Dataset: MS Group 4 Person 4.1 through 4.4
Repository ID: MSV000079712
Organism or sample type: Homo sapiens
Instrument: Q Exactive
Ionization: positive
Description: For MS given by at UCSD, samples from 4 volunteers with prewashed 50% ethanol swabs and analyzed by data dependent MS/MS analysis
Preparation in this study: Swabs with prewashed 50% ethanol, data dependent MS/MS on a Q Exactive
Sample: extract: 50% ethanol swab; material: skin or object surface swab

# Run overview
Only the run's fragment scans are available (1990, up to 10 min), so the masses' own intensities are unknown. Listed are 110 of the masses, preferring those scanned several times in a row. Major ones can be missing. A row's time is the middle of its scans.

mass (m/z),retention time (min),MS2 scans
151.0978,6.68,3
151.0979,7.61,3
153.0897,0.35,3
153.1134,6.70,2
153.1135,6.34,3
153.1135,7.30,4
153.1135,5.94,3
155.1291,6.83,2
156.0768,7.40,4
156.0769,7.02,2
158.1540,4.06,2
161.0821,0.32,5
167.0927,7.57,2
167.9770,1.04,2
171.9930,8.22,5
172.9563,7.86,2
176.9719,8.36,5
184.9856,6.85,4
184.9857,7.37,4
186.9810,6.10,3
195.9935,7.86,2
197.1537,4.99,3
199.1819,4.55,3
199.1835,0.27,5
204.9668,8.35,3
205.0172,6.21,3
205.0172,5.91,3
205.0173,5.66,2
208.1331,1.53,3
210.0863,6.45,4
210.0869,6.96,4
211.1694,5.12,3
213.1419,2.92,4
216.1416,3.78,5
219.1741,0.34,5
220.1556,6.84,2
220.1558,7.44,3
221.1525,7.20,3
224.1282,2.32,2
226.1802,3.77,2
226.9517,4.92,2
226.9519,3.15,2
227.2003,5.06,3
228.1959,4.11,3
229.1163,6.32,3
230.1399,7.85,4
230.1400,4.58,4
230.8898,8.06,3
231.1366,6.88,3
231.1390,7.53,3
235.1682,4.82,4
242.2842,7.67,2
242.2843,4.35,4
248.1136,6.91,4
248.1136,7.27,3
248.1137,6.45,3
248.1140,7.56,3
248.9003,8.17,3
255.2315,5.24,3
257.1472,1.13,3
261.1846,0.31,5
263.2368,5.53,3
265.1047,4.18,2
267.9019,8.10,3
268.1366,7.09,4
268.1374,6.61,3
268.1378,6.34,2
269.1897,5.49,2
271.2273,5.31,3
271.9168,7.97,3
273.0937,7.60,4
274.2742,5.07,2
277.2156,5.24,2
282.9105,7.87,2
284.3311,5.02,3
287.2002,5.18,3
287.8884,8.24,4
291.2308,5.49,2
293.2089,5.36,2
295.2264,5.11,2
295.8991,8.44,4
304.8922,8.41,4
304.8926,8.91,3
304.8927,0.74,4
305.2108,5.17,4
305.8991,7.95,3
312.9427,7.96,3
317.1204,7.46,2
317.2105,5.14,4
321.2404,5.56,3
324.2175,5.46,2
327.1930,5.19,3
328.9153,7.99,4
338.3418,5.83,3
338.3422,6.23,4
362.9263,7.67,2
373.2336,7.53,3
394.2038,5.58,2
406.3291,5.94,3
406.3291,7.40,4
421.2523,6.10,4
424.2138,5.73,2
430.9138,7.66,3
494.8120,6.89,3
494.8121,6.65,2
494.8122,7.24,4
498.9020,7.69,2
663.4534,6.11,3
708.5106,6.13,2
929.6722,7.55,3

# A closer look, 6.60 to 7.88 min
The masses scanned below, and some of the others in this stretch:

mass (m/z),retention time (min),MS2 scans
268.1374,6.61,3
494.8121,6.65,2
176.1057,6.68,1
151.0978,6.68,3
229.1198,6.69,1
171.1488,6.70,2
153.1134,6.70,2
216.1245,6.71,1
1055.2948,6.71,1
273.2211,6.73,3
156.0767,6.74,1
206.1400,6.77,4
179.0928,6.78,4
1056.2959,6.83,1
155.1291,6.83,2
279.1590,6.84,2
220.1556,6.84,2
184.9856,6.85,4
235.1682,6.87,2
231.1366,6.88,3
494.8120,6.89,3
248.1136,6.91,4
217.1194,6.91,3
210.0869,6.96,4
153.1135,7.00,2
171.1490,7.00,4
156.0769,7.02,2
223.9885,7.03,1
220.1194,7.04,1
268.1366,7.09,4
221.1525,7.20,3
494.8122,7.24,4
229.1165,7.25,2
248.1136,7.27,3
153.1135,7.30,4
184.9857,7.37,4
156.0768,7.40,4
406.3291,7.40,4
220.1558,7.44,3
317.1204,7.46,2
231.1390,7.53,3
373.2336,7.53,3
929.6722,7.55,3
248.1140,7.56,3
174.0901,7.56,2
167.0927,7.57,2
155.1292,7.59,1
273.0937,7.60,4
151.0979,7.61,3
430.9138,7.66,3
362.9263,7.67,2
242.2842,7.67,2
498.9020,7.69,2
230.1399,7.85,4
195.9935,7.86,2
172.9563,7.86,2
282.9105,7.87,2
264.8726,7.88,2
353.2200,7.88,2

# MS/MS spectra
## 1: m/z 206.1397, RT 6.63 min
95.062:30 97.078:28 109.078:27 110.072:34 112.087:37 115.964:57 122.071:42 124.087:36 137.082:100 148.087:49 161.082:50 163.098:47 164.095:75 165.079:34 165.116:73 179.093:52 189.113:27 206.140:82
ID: Best ion formula, uncertain: C10H16N5+. This spectrum alone may not be enough to confirm it.

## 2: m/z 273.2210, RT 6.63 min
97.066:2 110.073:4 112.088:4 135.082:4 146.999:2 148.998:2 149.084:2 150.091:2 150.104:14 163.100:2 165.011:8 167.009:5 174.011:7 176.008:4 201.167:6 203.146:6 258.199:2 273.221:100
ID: Best ion formula, uncertain: C19H29O+. A better scan would help confirm this.

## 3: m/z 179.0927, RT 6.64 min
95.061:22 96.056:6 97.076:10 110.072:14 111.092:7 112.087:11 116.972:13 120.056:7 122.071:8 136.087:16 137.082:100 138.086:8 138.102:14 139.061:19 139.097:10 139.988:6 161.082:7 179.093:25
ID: Ion C8H11N4O+, likely [M+H]+ of C8H10N4O; structure open. Confidence 0.83.
Assigned peaks:
95.061 = C5H7N2+ (loss of C3H4N2O)
96.056 = C4H6N3+ (loss of C4H5NO)
97.076 = C5H9N2+ (loss of C3H2N2O)
110.072 = C5H8N3+ (loss of C3H3NO)
111.092 = C6H11N2+ (loss of C2N2O)
112.087 = C5H10N3+ (loss of C3HNO)
120.056 = C6H6N3+ (loss of C2H5NO)
122.071 = C6H8N3+ (loss of C2H3NO)
136.087 = C7H10N3+ (loss of HNCO)
137.082 = C6H9N4+ (loss of C2H2O)
139.061 = C5H7N4O+ (loss of C3H4)
161.082 = C8H9N4+ (loss of H2O)
179.093 = precursor

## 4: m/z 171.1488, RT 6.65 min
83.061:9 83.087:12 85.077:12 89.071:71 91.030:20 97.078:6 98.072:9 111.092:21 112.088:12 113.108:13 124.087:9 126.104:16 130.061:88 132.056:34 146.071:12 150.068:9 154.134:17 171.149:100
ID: Best ion formula, uncertain: C9H19N2O+. This spectrum alone may not be enough to confirm it.

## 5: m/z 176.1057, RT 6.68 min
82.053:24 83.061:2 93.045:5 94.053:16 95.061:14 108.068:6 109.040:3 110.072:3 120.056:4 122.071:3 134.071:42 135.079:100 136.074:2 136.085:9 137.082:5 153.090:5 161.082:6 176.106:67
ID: Fragments with one fitting formula: 134.071 C7H8N3+.

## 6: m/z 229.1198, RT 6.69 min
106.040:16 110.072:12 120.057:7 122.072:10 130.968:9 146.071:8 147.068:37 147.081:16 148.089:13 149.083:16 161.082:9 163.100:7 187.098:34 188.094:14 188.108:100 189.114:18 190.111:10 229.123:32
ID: Best ion formula, uncertain: C11H13N6+. This spectrum alone may not be enough to confirm it.

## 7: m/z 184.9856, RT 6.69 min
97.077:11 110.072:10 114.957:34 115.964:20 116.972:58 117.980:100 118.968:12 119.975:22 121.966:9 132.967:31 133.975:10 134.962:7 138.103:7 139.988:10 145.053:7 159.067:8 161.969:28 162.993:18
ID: Likely inorganic or metal-containing ion. Confidence 0.80.

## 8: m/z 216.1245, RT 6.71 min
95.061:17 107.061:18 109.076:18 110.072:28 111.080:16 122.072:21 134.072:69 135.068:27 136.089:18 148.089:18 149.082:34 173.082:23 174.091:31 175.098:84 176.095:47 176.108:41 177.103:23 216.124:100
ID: Best ion formula, uncertain: C11H14N5+. This spectrum alone may not be enough to confirm it. Confidence 0.80.
Assigned peaks:
95.061 = C5H7N2+
107.061 = C6H7N2+
109.076 = C6H9N2+
110.072 = C5H8N3+
122.072 = C6H8N3+ (loss of C5H6N2)
134.072 = C7H8N3+ (loss of C4H6N2)
149.082 = C7H9N4+ (loss of C4H5N)
173.082 = C9H9N4+ (loss of C2H5N)
174.091 = C9H10N4+•
175.098 = C9H11N4+ (loss of C2H3N)
216.124 = precursor

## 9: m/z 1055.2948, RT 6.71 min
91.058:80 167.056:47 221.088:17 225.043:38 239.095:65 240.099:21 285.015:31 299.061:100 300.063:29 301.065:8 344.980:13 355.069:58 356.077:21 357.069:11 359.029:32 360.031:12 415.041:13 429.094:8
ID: Likely siloxane background ion. Confidence 0.95.

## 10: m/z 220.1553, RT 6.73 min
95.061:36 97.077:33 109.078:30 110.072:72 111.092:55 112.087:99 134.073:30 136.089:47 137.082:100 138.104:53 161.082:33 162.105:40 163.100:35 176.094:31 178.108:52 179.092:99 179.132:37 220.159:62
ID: Mass differences fit C3H6 to 178.108, C3H9N to 161.082. Fragments with one fitting formula: 112.087 C5H10N3+, 111.092 C6H11N2+, 110.072 C5H8N3+, 95.061 C5H7N2+. Commonly read as 110.072 (histidine immonium), though other structures fit.

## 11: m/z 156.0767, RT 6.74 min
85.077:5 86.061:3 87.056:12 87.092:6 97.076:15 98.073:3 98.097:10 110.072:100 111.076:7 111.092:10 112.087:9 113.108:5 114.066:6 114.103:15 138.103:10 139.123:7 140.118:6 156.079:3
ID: Tentatively histidine, NC(Cc1c[nH]cn1)C(=O)O (C6H9N3O2, [M+H]+). Confidence 0.54.
Possible structures for C6H9N3O2 [M+H]+ (probability):
histidine, NC(Cc1c[nH]cn1)C(=O)O, p=0.54
none of these, p=0.46
Assigned peaks:
85.077 = C4H9N2+ (loss of C2HNO2)
87.056 = C3H7N2O+ (loss of C3H3NO)
97.076 = C5H9N2+ (loss of CHNO2)
110.072 = C5H8N3+ (loss of CH2O2)
112.087 = C5H10N3+ (loss of CO2)
114.066 = C4H8N3O+ (loss of C2H2O)
156.079 = precursor

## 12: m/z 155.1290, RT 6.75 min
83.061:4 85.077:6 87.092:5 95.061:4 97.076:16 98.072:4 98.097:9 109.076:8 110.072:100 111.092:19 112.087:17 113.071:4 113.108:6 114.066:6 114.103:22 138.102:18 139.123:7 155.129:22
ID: Ion C7H15N4+, likely [M+H]+ of C7H14N4; structure open. Confidence 0.70.
Assigned peaks:
83.061 = C4H7N2+ (loss of C3H8N2)
85.077 = C4H9N2+ (loss of C3H6N2)
87.092 = C4H11N2+ (loss of C3H4N2)
95.061 = C5H7N2+ (loss of C2H8N2)
97.076 = C5H9N2+ (loss of C2H6N2)
98.072 = C4H8N3+ (loss of C3H7N)
98.097 = C6H12N+ (loss of CH3N3)
109.076 = C6H9N2+ (loss of CH6N2)
110.072 = C5H8N3+ (loss of C2H7N)
111.092 = C6H11N2+ (loss of CH4N2)
112.087 = C5H10N3+ (loss of C2H5N)
113.108 = C6H13N2+ (loss of CH2N2)
114.103 = C5H12N3+ (loss of C2H3N)
138.102 = C7H12N3+ (loss of NH3)
155.129 = precursor

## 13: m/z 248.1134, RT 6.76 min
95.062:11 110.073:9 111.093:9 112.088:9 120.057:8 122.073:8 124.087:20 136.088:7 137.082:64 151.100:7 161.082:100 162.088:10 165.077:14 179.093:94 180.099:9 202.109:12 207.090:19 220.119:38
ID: Mass differences fit CO to 220.119, CH2O2 to 202.109. Fragments with one fitting formula: 124.087 C6H10N3+.

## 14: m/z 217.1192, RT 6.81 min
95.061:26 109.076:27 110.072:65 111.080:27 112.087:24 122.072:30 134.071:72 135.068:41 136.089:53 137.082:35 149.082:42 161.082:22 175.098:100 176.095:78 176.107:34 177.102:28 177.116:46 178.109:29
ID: Fragments with one fitting formula: 134.071 C7H8N3+, 122.072 C6H8N3+, 112.087 C5H10N3+, 110.072 C5H8N3+, 109.076 C6H9N2+, 95.061 C5H7N2+. Commonly read as 110.072 (histidine immonium), though other structures fit.

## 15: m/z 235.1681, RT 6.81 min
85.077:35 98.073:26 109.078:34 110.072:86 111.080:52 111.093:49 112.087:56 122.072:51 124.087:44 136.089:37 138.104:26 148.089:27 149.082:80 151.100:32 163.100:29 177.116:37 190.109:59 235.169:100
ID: Fragments with one fitting formula: 124.087 C6H10N3+, 122.072 C6H8N3+, 112.087 C5H10N3+, 110.072 C5H8N3+. Commonly read as 110.072 (histidine immonium), though other structures fit.

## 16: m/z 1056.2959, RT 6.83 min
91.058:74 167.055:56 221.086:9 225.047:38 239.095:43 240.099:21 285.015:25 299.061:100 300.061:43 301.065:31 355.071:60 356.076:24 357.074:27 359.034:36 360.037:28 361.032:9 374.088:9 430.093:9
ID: Likely siloxane background ion. Confidence 0.95.

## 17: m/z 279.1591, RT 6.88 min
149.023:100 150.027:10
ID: Ion C16H23O4+, likely [M+H]+ of C16H22O4; structure open. Confidence 0.99. Class: Benzene and substituted derivatives.
Assigned peaks:
149.023 = C8H5O3+

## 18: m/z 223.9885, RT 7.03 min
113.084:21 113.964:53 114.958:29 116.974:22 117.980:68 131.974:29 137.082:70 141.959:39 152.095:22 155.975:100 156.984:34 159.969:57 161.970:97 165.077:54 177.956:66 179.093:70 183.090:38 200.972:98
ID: Likely inorganic or metal-containing ion. A better scan would help confirm this. Confidence 0.78.

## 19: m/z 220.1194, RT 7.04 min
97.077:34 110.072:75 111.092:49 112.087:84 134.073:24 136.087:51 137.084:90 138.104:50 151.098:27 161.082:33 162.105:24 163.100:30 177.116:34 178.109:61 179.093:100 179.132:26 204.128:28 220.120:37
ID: Best ion formula, uncertain: C10H14N5O+. Confidence 0.69.
Assigned peaks:
97.077 = C5H9N2+
110.072 = C5H8N3+
111.092 = C6H11N2+
112.087 = C5H10N3+
136.087 = C7H10N3+ (loss of C3H4N2O)
137.084 = C8H11NO+•
151.098 = C7H11N4+ (loss of C3H3NO)
161.082 = C8H9N4+ (loss of C2H5NO)
178.109 = C8H12N5+ (loss of C2H2O)
179.093 = C8H11N4O+ (loss of C2H3N)
220.120 = precursor

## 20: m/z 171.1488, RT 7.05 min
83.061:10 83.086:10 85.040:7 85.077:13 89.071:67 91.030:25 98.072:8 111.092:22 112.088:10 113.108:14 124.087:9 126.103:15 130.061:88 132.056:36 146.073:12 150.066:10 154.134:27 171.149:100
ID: Best ion formula, uncertain: C9H19N2O+. This spectrum alone may not be enough to confirm it.

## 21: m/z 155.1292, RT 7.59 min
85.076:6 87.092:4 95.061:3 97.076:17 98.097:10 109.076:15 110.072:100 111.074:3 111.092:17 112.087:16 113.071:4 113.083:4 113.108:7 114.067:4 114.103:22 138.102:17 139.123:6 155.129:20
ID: Ion C7H15N4+, likely [M+H]+ of C7H14N4; structure open. Confidence 0.70.
Assigned peaks:
85.076 = C4H9N2+ (loss of C3H6N2)
87.092 = C4H11N2+ (loss of C3H4N2)
97.076 = C5H9N2+ (loss of C2H6N2)
98.097 = C6H12N+ (loss of CH3N3)
109.076 = C6H9N2+ (loss of CH6N2)
110.072 = C5H8N3+ (loss of C2H7N)
111.092 = C6H11N2+ (loss of CH4N2)
112.087 = C5H10N3+ (loss of C2H5N)
113.108 = C6H13N2+ (loss of CH2N2)
114.103 = C5H12N3+ (loss of C2H3N)
138.102 = C7H12N3+ (loss of NH3)
155.129 = precursor

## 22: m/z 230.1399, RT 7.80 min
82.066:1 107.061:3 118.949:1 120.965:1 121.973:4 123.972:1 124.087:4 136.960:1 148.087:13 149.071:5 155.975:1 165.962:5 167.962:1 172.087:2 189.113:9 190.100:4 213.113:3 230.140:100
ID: Ion formula C12H16N5+; adduct and structure open. Confidence 0.94.
Assigned peaks:
82.066 = C5H8N+
107.061 = C6H7N2+
124.087 = C6H10N3+
148.087 = C8H10N3+ (loss of C4H6N2)
149.071 = C6H7N5+•
172.087 = C10H10N3+ (loss of C2H6N2)
189.113 = C10H13N4+ (loss of C2H3N)
230.140 = precursor

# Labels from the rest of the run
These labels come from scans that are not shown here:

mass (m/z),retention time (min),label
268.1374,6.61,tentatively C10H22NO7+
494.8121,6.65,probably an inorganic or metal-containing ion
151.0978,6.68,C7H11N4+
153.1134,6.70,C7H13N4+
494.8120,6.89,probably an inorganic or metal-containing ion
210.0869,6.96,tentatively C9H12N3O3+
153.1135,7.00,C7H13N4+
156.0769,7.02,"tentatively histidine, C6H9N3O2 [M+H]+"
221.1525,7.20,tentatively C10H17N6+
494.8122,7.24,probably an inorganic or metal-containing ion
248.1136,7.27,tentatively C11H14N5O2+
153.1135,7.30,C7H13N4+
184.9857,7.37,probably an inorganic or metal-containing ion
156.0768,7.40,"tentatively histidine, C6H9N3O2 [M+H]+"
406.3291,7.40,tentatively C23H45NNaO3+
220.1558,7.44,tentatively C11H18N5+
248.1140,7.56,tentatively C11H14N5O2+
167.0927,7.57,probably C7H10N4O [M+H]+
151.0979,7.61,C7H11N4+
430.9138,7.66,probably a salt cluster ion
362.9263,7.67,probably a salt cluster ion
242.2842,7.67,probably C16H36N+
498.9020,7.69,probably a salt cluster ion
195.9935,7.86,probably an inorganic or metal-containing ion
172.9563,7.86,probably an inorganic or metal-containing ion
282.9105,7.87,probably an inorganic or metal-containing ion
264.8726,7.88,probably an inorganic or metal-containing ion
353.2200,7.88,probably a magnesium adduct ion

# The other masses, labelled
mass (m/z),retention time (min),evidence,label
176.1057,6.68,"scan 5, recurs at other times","unknown (perhaps background, or a peak's tail)"
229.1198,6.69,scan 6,tentatively C11H13N6+
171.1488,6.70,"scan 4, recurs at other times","tentatively C9H19N2O+ (perhaps background, or a peak's tail)"
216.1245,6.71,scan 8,tentatively C11H14N5+
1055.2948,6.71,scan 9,probably a siloxane background ion
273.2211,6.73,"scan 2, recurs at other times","tentatively C19H29O+ (perhaps background, or a peak's tail)"
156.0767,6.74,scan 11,"tentatively histidine, C6H9N3O2 [M+H]+"
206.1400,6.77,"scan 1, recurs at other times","tentatively C10H16N5+ (perhaps background, or a peak's tail)"
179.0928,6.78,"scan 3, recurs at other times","probably C8H10N4O [M+H]+ (perhaps background, or a peak's tail)"
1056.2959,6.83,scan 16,probably a siloxane background ion
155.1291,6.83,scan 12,probably C7H14N4 [M+H]+
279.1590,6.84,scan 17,probably C16H22O4 [M+H]+
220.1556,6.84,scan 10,unknown
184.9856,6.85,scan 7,probably an inorganic or metal-containing ion
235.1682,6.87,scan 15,unknown
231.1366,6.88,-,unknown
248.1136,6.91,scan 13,unknown
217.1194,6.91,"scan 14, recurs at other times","unknown (perhaps background, or a peak's tail)"
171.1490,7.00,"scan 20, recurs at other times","tentatively C9H19N2O+ (perhaps background, or a peak's tail)"
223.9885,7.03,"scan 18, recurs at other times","probably an inorganic or metal-containing ion (perhaps background, or a peak's tail)"
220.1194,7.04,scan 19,tentatively C10H14N5O+
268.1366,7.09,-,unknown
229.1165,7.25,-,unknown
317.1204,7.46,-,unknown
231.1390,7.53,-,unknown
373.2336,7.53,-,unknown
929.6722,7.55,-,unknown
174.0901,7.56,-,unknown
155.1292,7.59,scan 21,probably C7H14N4 [M+H]+
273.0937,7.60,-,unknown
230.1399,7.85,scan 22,C12H16N5+